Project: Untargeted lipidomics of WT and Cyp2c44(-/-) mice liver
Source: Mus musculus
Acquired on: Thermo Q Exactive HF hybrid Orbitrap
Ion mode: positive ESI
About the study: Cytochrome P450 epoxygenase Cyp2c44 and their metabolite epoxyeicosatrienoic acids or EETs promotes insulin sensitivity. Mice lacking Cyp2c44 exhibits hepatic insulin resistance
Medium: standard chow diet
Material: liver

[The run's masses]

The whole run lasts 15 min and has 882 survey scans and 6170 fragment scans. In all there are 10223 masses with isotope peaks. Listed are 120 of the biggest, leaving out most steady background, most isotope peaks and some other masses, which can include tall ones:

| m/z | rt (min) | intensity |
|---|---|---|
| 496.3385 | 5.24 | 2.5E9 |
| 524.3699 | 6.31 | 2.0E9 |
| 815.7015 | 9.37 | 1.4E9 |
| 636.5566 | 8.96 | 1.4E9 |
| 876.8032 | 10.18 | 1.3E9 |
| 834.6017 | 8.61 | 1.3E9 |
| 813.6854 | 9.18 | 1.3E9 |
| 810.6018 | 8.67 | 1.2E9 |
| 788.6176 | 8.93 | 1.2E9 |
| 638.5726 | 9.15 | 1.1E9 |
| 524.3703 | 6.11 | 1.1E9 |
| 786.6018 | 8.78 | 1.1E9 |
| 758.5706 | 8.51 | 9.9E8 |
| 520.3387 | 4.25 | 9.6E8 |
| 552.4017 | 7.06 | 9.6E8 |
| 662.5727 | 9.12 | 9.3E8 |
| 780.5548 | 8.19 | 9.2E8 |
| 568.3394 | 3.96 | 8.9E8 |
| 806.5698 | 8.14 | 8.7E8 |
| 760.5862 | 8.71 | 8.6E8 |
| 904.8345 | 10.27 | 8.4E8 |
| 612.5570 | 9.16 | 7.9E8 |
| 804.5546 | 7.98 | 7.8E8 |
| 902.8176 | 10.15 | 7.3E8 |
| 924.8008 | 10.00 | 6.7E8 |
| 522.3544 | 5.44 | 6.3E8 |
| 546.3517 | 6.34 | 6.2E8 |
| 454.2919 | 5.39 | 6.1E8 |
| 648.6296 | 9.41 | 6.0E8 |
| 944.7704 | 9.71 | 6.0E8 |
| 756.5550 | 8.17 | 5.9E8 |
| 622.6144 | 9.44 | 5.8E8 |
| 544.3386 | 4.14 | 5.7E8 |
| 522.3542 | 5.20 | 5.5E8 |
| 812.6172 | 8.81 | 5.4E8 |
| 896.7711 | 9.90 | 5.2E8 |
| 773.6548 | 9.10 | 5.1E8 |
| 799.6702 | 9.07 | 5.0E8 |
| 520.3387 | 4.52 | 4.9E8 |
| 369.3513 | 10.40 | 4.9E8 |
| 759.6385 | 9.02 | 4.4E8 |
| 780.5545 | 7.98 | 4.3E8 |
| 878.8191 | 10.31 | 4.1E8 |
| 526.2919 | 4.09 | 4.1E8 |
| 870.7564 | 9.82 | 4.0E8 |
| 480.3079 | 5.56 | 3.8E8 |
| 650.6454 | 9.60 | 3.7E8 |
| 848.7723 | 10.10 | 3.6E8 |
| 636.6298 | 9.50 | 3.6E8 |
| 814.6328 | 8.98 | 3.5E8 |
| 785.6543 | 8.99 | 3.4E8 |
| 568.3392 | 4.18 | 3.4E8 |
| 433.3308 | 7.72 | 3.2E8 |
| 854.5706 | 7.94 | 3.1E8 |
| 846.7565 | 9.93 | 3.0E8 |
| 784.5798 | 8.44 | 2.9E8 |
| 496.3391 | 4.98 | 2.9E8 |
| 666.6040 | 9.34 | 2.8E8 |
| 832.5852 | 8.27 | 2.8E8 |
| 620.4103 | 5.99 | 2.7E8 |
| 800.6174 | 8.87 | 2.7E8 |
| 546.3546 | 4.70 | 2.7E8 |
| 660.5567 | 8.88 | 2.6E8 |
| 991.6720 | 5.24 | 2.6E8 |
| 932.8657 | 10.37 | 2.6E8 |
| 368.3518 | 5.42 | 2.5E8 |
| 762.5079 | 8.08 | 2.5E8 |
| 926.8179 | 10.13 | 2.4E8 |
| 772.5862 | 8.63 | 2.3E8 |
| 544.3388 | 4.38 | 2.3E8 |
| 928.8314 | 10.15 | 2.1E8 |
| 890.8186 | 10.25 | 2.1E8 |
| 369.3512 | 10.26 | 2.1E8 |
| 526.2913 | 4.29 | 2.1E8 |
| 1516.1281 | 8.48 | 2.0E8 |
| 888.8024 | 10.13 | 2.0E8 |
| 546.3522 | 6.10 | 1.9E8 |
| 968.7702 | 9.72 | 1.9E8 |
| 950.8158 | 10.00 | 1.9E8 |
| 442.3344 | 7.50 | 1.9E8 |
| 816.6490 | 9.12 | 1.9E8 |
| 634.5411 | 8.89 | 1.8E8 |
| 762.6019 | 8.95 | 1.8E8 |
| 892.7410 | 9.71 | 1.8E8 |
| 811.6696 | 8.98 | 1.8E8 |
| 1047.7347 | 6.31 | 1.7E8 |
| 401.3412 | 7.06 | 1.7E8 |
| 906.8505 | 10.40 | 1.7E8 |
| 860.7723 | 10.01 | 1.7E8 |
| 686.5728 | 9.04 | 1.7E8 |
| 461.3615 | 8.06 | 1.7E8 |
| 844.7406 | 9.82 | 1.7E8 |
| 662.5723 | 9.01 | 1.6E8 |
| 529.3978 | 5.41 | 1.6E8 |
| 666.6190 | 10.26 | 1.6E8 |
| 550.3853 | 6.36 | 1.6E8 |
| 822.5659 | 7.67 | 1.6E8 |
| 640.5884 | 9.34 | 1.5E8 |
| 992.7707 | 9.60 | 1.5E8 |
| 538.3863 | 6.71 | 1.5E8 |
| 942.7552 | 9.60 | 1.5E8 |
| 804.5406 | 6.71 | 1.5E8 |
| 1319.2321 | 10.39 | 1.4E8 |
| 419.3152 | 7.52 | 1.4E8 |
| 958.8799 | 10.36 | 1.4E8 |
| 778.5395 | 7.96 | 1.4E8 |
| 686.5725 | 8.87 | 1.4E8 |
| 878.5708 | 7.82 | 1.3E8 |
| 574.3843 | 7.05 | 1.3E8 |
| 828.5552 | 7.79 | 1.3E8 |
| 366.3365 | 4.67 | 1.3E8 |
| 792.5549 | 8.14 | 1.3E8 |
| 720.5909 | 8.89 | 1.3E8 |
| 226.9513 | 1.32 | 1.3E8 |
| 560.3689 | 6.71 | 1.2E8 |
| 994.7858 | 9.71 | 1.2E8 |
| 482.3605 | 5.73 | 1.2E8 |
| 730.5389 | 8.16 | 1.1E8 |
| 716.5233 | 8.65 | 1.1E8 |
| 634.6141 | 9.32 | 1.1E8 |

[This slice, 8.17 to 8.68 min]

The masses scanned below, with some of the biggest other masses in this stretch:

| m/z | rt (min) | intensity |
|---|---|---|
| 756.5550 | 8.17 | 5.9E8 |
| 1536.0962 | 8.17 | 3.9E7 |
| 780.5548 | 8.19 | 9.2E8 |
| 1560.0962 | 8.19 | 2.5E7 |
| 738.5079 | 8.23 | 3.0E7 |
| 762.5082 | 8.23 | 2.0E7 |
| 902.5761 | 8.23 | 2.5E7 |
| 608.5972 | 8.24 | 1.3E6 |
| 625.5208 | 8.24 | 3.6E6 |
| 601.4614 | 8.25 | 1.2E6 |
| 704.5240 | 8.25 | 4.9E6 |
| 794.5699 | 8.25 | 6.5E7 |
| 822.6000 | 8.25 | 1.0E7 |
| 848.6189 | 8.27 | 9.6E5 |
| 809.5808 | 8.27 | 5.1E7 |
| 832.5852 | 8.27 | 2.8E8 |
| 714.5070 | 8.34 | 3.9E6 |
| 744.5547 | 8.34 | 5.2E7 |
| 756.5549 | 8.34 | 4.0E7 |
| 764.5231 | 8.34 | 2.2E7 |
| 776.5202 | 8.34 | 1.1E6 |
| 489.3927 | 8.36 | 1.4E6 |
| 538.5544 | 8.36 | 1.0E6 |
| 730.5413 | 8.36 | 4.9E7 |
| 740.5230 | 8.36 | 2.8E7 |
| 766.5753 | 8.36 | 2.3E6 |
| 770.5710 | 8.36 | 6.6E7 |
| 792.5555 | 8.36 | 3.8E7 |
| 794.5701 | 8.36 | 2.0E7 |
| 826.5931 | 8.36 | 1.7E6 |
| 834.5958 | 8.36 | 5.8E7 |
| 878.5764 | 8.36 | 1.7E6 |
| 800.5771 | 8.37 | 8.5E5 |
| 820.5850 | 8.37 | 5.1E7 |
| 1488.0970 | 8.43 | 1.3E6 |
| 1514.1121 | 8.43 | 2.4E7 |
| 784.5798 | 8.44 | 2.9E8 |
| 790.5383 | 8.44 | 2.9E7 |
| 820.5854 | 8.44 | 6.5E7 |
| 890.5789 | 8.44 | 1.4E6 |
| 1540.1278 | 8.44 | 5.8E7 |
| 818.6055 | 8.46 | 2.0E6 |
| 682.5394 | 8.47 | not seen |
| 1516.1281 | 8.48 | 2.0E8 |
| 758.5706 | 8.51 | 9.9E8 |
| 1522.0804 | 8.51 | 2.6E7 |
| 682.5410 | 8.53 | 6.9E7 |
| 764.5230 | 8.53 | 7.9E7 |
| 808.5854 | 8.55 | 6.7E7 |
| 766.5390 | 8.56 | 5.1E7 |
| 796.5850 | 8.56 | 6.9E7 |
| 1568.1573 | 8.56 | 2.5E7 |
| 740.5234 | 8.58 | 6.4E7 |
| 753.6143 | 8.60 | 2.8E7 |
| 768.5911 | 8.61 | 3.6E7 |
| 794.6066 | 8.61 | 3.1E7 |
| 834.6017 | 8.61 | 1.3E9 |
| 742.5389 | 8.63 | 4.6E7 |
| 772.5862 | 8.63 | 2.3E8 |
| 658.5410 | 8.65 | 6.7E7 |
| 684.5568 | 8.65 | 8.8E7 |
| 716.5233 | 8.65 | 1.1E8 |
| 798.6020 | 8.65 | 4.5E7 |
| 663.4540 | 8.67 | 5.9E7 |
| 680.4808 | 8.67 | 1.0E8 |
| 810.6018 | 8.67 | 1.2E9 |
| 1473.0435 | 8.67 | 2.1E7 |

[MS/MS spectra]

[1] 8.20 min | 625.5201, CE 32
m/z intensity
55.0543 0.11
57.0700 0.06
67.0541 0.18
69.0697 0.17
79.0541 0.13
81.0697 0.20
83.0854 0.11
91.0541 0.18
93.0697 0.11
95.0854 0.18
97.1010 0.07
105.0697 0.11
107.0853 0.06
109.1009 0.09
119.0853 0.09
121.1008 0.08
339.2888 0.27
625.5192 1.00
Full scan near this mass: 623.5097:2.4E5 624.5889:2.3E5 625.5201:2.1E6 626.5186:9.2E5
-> Likely formula C41H70O5 ([M+H-H2O]+, ion C41H69O4+). Likely class: Glycerolipids.
Assigned peaks:
  m/z 55.0543 C4H7+
  m/z 57.0700 C4H9+
  m/z 67.0541 C5H7+
  m/z 69.0697 C5H9+
  m/z 79.0541 C6H7+
  m/z 81.0697 C6H9+
  m/z 83.0854 C6H11+
  m/z 91.0541 C7H7+
  m/z 93.0697 C7H9+
  m/z 95.0854 C7H11+
  m/z 97.1010 C7H13+
  m/z 105.0697 C8H9+
  m/z 107.0853 C8H11+
  m/z 109.1009 C8H13+
  m/z 119.0853 C9H11+
  m/z 339.2888 C21H39O3+
  m/z 625.5192 precursor

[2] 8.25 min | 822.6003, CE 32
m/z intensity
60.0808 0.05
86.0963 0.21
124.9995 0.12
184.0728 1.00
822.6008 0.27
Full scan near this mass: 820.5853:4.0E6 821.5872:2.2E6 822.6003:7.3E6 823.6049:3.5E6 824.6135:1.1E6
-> Composition C47H85NO8P+; not identified further. Likely class: Glycerophospholipids.
Assigned peaks:
  m/z 60.0808 C3H10N+
  m/z 86.0963 C5H12N+
  m/z 124.9995 C2H6O4P+
  m/z 184.0728 C5H15NO4P+
  m/z 822.6008 precursor

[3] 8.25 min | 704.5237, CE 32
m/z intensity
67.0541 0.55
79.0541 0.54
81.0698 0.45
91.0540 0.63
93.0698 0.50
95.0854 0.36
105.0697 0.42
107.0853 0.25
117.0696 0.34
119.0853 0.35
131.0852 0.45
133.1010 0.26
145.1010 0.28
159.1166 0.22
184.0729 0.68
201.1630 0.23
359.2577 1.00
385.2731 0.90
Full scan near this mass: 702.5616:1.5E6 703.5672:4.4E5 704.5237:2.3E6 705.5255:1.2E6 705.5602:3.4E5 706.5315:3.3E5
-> Tentative formulas, best first: C38H75NO8P+ 0.66. Top candidate: [M+H]+ of C38H74NO8P. Assuming C38H75NO8P+: assigned ions: 359.2577 C23H35O3+, 201.1630 C15H21+, 184.0729 C5H15NO4P+, 159.1166 C12H15+, 145.1010 C11H13+, 133.1010 C10H13+, 131.0852 C10H11+, 119.0853 C9H11+, 117.0696 C9H9+, 107.0853 C8H11+, 105.0697 C8H9+, 95.0854 C7H11+, 93.0698 C7H9+, 91.0540 C7H7+, 81.0698 C6H9+, 79.0541 C6H7+, 67.0541 C5H7+.

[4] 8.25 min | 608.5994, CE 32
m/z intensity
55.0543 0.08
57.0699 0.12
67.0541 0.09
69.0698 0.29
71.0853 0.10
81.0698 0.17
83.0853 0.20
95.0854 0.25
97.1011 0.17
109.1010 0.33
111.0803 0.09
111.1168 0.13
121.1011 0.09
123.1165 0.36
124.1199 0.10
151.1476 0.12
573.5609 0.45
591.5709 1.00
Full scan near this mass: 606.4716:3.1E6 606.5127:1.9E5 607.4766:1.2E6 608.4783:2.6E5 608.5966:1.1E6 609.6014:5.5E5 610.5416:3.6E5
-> The ion is best explained as C39H78NO3+.
Assigned peaks:
  m/z 55.0543 C4H7+
  m/z 57.0699 C4H9+
  m/z 67.0541 C5H7+
  m/z 69.0698 C5H9+
  m/z 71.0853 C5H11+
  m/z 81.0698 C6H9+
  m/z 83.0853 C6H11+
  m/z 95.0854 C7H11+
  m/z 97.1011 C7H13+
  m/z 109.1010 C8H13+
  m/z 111.0803 C7H11O+
  m/z 111.1168 C8H15+
  m/z 151.1476 C11H19+
  m/z 573.5609 C39H73O2+ (loss of H2O + NH3)
  m/z 591.5709 C39H75O3+ (loss of NH3)

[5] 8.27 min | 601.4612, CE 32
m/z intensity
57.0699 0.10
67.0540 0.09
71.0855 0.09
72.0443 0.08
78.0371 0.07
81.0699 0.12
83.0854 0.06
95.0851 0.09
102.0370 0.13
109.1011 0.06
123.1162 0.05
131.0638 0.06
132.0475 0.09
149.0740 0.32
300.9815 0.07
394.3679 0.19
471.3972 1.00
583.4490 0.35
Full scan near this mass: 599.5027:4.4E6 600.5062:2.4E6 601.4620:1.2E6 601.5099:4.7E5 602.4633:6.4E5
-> Neutral losses: H2O to 583.4490. Small ions: 109.1011 C8H13+, 95.0851 C7H11+, 83.0854 C6H11+, 81.0699 C6H9+, 72.0443 C3H6NO+, 71.0855 C5H11+, 67.0540 C5H7+, 57.0699 C4H9+. Tentative formulas, best first: C33H65N2O5S+ 0.31.

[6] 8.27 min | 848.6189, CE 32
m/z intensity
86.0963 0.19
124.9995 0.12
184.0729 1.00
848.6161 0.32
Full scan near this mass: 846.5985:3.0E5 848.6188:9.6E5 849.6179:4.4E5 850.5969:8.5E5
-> Composition C49H87NO8P+; not identified further. Likely class: Glycerophospholipids.
Assigned peaks:
  m/z 86.0963 C5H12N+
  m/z 124.9995 C2H6O4P+
  m/z 184.0729 C5H15NO4P+
  m/z 848.6161 precursor

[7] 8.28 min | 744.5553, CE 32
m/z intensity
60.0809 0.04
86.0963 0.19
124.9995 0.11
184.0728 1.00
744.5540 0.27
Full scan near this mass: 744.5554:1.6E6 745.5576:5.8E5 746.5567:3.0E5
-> Composition C41H79NO8P+; not identified further. Likely class: Glycerophospholipids.
Assigned peaks:
  m/z 60.0809 C3H10N+
  m/z 86.0963 C5H12N+
  m/z 124.9995 C2H6O4P+
  m/z 184.0728 C5H15NO4P+
  m/z 744.5540 precursor

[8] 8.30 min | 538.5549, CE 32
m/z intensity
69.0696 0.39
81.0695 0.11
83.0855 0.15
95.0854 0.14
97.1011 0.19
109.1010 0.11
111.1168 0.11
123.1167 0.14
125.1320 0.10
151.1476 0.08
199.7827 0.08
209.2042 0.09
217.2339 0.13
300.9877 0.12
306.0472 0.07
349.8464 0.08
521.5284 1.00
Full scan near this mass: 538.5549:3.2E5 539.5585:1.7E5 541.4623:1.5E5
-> Best ion formula, uncertain: C35H72NO2+.
Assigned peaks:
  m/z 69.0696 C5H9+
  m/z 81.0695 C6H9+
  m/z 83.0855 C6H11+
  m/z 95.0854 C7H11+
  m/z 97.1011 C7H13+
  m/z 109.1010 C8H13+
  m/z 111.1168 C8H15+
  m/z 125.1320 C9H17+
  m/z 151.1476 C11H19+
  m/z 521.5284 C35H69O2+ (loss of NH3)

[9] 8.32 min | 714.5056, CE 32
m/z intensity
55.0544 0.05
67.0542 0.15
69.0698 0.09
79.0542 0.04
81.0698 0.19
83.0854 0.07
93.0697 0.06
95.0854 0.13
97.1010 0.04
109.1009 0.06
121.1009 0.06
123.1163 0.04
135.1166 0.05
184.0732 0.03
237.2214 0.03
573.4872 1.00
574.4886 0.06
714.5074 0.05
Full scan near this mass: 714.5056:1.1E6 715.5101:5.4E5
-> Fragments are those of a phosphatidylethanolamine. Mass fits PE 34:3, C39H72NO8P, as [M+H]+. Sum composition; the individual chains are not resolved.
Assigned peaks:
  m/z 55.0544 C4H7+
  m/z 67.0542 C5H7+
  m/z 69.0698 C5H9+
  m/z 79.0542 C6H7+
  m/z 81.0698 C6H9+
  m/z 83.0854 C6H11+
  m/z 93.0697 C7H9+
  m/z 95.0854 C7H11+
  m/z 109.1009 C8H13+
  m/z 135.1166 C10H15+
  m/z 573.4872 C37H65O4+ (loss of C2H8NO4P)
  m/z 714.5074 precursor

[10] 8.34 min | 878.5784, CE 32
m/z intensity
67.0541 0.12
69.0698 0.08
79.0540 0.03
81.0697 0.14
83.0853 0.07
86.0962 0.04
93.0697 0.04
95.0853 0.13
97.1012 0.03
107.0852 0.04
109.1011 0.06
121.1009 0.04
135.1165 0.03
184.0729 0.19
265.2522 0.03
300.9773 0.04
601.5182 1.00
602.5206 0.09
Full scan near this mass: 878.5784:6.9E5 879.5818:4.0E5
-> PI 36:3, C45H81O13P, [M+NH4]+; phosphatidylinositol by its class-specific fragments. Sum composition; the individual chains are not resolved.
Assigned peaks:
  m/z 67.0541 C5H7+
  m/z 69.0698 C5H9+
  m/z 81.0697 C6H9+
  m/z 83.0853 C6H11+
  m/z 93.0697 C7H9+
  m/z 95.0853 C7H11+
  m/z 107.0852 C8H11+
  m/z 109.1011 C8H13+
  m/z 601.5182 C39H69O4+

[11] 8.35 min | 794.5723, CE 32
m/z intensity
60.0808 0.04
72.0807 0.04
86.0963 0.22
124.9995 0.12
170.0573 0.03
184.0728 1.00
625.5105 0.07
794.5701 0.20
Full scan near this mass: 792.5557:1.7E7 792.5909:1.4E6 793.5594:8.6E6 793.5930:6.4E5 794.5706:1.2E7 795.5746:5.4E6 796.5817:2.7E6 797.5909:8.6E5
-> Composition C45H81NO8P+; not identified further. Likely class: Glycerophospholipids.
Assigned peaks:
  m/z 60.0808 C3H10N+
  m/z 86.0963 C5H12N+
  m/z 124.9995 C2H6O4P+
  m/z 184.0728 C5H15NO4P+
  m/z 794.5701 precursor

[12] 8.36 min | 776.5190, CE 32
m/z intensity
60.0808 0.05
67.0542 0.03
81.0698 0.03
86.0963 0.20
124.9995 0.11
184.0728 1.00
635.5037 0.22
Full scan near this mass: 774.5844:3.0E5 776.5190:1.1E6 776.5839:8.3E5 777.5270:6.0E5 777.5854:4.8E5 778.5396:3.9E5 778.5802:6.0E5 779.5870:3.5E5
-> Composition C44H75NO8P+; not identified further. Likely class: Glycerophospholipids. This scan alone may not settle the call.
Assigned peaks:
  m/z 60.0808 C3H10N+
  m/z 86.0963 C5H12N+
  m/z 124.9995 C2H6O4P+
  m/z 184.0728 C5H15NO4P+
  m/z 635.5037 C42H67O4+ (loss of C2H8NO4P)

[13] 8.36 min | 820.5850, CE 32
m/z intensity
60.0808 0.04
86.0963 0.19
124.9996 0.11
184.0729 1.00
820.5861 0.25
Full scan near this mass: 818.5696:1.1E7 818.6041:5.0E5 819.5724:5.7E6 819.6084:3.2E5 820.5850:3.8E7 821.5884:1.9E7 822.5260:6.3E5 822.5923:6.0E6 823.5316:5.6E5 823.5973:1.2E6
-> Composition C47H83NO8P+; not identified further. Likely class: Glycerophospholipids.
Assigned peaks:
  m/z 60.0808 C3H10N+
  m/z 86.0963 C5H12N+
  m/z 124.9996 C2H6O4P+
  m/z 184.0729 C5H15NO4P+
  m/z 820.5861 precursor

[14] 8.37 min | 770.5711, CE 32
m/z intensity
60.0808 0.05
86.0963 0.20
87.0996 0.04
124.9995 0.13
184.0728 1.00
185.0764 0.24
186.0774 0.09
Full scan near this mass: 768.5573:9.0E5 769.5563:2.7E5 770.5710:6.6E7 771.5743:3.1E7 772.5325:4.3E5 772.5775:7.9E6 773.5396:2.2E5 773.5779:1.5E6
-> Composition C43H81NO8P+; not identified further. Likely class: Glycerophospholipids.
Assigned peaks:
  m/z 60.0808 C3H10N+
  m/z 86.0963 C5H12N+
  m/z 124.9995 C2H6O4P+
  m/z 184.0728 C5H15NO4P+

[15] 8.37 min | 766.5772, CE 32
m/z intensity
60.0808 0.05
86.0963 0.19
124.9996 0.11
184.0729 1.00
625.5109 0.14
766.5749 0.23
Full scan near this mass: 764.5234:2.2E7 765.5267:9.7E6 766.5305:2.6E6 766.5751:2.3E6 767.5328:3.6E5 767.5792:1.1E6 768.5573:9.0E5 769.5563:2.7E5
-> Composition C44H81NO7P+; not identified further. Likely class: Glycerophospholipids.
Assigned peaks:
  m/z 60.0808 C3H10N+
  m/z 86.0963 C5H12N+
  m/z 124.9996 C2H6O4P+
  m/z 184.0729 C5H15NO4P+
  m/z 766.5749 precursor

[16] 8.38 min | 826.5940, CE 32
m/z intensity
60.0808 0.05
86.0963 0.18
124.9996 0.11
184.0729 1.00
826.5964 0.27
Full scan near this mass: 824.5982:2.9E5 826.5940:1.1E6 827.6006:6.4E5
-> Likely formula C46H84NO9P ([M+H]+, ion C46H85NO9P+). Likely class: Glycerophospholipids.
Assigned peaks:
  m/z 60.0808 C3H10N+
  m/z 86.0963 C5H12N+
  m/z 124.9996 C2H6O4P+
  m/z 184.0729 C5H15NO4P+
  m/z 826.5964 precursor

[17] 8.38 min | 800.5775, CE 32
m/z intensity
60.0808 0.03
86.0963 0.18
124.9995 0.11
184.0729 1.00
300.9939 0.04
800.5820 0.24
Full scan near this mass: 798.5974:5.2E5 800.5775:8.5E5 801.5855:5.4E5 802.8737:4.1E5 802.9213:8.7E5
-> Best ion formula, uncertain: C44H83NO9P+. Likely class: Glycerophospholipids.
Assigned peaks:
  m/z 86.0963 C5H12N+
  m/z 124.9995 C2H6O4P+
  m/z 184.0729 C5H15NO4P+
  m/z 800.5820 precursor

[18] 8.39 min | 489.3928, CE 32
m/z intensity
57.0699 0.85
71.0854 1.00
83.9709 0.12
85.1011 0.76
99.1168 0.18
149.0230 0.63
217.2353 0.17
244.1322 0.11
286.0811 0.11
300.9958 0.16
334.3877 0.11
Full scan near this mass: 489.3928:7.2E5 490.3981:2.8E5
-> Composition C31H53O4+; not identified further. Likely class: Benzene and substituted derivatives.
Assigned peaks:
  m/z 57.0699 C4H9+
  m/z 71.0854 C5H11+
  m/z 85.1011 C6H13+
  m/z 99.1168 C7H15+
  m/z 149.0230 C8H5O3+

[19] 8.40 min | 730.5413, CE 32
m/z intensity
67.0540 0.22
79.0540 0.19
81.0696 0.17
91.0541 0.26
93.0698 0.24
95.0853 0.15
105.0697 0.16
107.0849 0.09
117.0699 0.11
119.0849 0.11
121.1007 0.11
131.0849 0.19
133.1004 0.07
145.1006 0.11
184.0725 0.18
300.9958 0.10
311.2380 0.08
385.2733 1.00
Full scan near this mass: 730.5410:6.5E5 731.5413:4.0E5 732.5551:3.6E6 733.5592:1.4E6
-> Likely formula C47H68O5 ([M+NH4]+, ion C47H72NO5+). Likely class: Glycerolipids.
Assigned peaks:
  m/z 67.0540 C5H7+
  m/z 79.0540 C6H7+
  m/z 81.0696 C6H9+
  m/z 91.0541 C7H7+
  m/z 93.0698 C7H9+
  m/z 95.0853 C7H11+
  m/z 105.0697 C8H9+
  m/z 107.0849 C8H11+
  m/z 117.0699 C9H9+
  m/z 119.0849 C9H11+
  m/z 131.0849 C10H11+
  m/z 133.1004 C10H13+
  m/z 145.1006 C11H13+
  m/z 311.2380 C22H31O+
  m/z 385.2733 C25H37O3+

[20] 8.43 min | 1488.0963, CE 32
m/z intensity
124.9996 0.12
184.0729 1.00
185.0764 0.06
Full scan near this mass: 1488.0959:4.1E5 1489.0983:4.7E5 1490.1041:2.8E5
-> Best ion formula, uncertain: C82H157N2O16P2+.
Assigned peaks:
  m/z 124.9996 C2H6O4P+
  m/z 184.0729 C5H15NO4P+

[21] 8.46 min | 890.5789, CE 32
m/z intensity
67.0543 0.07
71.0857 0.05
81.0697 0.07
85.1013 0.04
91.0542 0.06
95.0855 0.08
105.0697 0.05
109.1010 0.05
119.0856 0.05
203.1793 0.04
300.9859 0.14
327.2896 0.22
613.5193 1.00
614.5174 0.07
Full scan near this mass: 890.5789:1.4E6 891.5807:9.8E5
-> Level 3: PI 37:4 | C46H81O13P | [M+NH4]+.
Assigned peaks:
  m/z 67.0543 C5H7+
  m/z 71.0857 C5H11+
  m/z 81.0697 C6H9+
  m/z 85.1013 C6H13+
  m/z 91.0542 C7H7+
  m/z 95.0855 C7H11+
  m/z 105.0697 C8H9+
  m/z 109.1010 C8H13+
  m/z 119.0856 C9H11+
  m/z 327.2896 C20H39O3+
  m/z 613.5193 C40H69O4+

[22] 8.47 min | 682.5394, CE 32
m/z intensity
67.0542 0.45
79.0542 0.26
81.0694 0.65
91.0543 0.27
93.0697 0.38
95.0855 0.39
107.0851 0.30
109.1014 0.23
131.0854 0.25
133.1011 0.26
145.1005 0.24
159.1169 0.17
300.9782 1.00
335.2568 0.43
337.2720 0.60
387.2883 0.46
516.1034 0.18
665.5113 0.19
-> Best ion formula, uncertain: C43H72NO5+.
Assigned peaks:
  m/z 67.0542 C5H7+
  m/z 79.0542 C6H7+
  m/z 81.0694 C6H9+
  m/z 91.0543 C7H7+
  m/z 93.0697 C7H9+
  m/z 95.0855 C7H11+
  m/z 107.0851 C8H11+
  m/z 109.1014 C8H13+
  m/z 131.0854 C10H11+
  m/z 133.1011 C10H13+
  m/z 145.1005 C11H13+
  m/z 159.1169 C12H15+
  m/z 335.2568 C21H35O3+
  m/z 337.2720 C21H37O3+
  m/z 387.2883 C25H39O3+
  m/z 665.5113 C43H69O5+ (loss of NH3)

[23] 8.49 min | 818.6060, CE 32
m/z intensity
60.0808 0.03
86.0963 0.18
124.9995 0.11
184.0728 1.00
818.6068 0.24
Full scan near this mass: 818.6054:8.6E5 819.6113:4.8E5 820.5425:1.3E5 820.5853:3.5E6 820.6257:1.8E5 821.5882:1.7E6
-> Lipid: PC O-40:7 (C48H84NO7P, [M+H]+). Sum composition; the individual chains are not resolved.
Assigned peaks:
  m/z 86.0963 C5H12N+
  m/z 124.9995 C2H6O4P+
  m/z 184.0728 C5H15NO4P+
  m/z 818.6068 precursor

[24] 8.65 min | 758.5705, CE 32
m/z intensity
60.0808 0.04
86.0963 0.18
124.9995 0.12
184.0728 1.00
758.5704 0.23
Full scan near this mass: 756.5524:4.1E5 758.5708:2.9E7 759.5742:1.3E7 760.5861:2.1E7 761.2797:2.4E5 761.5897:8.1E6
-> PC 34:2, C42H80NO8P, [M+H]+; phosphatidylcholine by its class-specific fragments. Sum composition; the individual chains are not resolved.
Assigned peaks:
  m/z 86.0963 C5H12N+
  m/z 124.9995 C2H6O4P+
  m/z 184.0728 C5H15NO4P+
  m/z 758.5704 precursor

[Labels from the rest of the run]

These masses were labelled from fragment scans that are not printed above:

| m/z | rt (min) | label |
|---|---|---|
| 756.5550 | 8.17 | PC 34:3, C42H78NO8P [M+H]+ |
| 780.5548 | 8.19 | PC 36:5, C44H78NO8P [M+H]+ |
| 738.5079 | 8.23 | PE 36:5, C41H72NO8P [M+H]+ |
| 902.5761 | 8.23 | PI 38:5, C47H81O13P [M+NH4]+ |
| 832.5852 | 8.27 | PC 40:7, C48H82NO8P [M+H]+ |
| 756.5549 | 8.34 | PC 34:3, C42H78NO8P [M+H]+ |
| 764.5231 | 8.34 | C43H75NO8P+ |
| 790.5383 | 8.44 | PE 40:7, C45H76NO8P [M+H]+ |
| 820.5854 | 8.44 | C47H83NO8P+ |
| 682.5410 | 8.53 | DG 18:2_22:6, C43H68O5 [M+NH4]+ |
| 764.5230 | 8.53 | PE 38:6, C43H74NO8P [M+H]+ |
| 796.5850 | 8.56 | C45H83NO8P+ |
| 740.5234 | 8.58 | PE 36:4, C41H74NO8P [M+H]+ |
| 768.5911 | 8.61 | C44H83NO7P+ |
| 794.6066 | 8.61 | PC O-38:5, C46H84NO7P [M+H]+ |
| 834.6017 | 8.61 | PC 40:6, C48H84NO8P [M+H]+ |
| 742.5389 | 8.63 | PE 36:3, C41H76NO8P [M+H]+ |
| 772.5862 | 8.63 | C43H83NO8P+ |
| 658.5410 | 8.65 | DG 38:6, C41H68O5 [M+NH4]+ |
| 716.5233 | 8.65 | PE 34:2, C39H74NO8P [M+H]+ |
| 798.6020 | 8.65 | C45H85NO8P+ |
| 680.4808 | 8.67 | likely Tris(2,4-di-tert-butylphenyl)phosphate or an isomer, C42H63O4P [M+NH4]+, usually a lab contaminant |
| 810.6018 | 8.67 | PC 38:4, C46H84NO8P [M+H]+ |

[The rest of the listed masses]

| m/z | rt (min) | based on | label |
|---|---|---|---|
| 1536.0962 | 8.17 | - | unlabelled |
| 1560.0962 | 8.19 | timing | probably [2M+H]+ of the molecule that gives 780.5548 (PC 36:5) |
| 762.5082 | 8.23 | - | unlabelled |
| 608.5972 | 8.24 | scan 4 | C39H78NO3+ |
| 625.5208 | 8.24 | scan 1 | probably C41H70O5 [M+H-H2O]+ |
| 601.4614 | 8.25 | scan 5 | unlabelled |
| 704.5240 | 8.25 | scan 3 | unlabelled |
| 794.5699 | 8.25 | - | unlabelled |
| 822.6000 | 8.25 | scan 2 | C47H85NO8P+ |
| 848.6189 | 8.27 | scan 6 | C49H87NO8P+ |
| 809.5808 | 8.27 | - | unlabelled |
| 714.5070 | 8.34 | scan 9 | PE 34:3, C39H72NO8P [M+H]+ |
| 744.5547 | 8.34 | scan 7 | C41H79NO8P+ |
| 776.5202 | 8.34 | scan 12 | probably C44H75NO8P+ |
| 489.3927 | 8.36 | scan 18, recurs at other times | C31H53O4+ (perhaps background, or a peak's tail) |
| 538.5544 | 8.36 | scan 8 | tentatively C35H72NO2+ |
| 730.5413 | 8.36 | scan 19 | probably C47H68O5 [M+NH4]+ |
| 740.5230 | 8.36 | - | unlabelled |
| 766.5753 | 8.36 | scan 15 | C44H81NO7P+ |
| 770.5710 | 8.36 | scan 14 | C43H81NO8P+ |
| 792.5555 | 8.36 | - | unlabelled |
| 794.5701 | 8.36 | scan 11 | C45H81NO8P+ |
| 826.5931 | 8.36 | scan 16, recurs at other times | probably C46H84NO9P [M+H]+ (perhaps background, or a peak's tail) |
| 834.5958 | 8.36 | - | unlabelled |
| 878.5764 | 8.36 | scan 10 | PI 36:3, C45H81O13P [M+NH4]+ |
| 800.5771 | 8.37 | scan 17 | tentatively C44H83NO9P+ |
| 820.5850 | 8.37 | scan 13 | C47H83NO8P+ |
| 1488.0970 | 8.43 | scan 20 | tentatively C82H157N2O16P2+ |
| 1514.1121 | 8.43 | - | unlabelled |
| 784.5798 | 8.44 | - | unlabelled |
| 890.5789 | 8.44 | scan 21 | PI 37:4, C46H81O13P [M+NH4]+ |
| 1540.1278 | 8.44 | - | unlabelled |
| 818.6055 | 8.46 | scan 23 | PC O-40:7, C48H84NO7P [M+H]+ |
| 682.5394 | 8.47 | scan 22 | tentatively C43H72NO5+ (not in the survey scan, so doubtful) |
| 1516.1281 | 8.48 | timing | probably [2M+H]+ of the molecule that gives 758.5706 (PC 34:2) |
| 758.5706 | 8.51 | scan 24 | PC 34:2, C42H80NO8P [M+H]+ |
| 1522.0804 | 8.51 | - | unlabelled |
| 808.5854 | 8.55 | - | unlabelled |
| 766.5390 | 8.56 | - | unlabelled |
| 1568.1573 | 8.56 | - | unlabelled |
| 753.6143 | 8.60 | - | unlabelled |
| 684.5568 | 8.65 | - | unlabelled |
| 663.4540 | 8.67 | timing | probably [M+H]+ of the molecule that gives 680.4808 (likely Tris(2,4-di-tert-butylphenyl)phosphate or an isomer), usually a lab contaminant |
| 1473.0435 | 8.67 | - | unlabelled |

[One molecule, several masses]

- At 8.19 min, 2 masses probably come from one molecule, PC 36:5 (C44H78NO8P): 780.5548 [M+H]+ and 1560.0962 [2M+H]+.
- At 8.51 min, 2 masses probably come from one molecule, PC 34:2 (C42H80NO8P): 758.5706 [M+H]+ and 1516.1281 [2M+H]+.
- At 8.67 min, 2 masses probably come from one molecule, likely Tris(2,4-di-tert-butylphenyl)phosphate or an isomer (C42H63O4P), usually a lab contaminant: 680.4808 [M+NH4]+ and 663.4540 [M+H]+.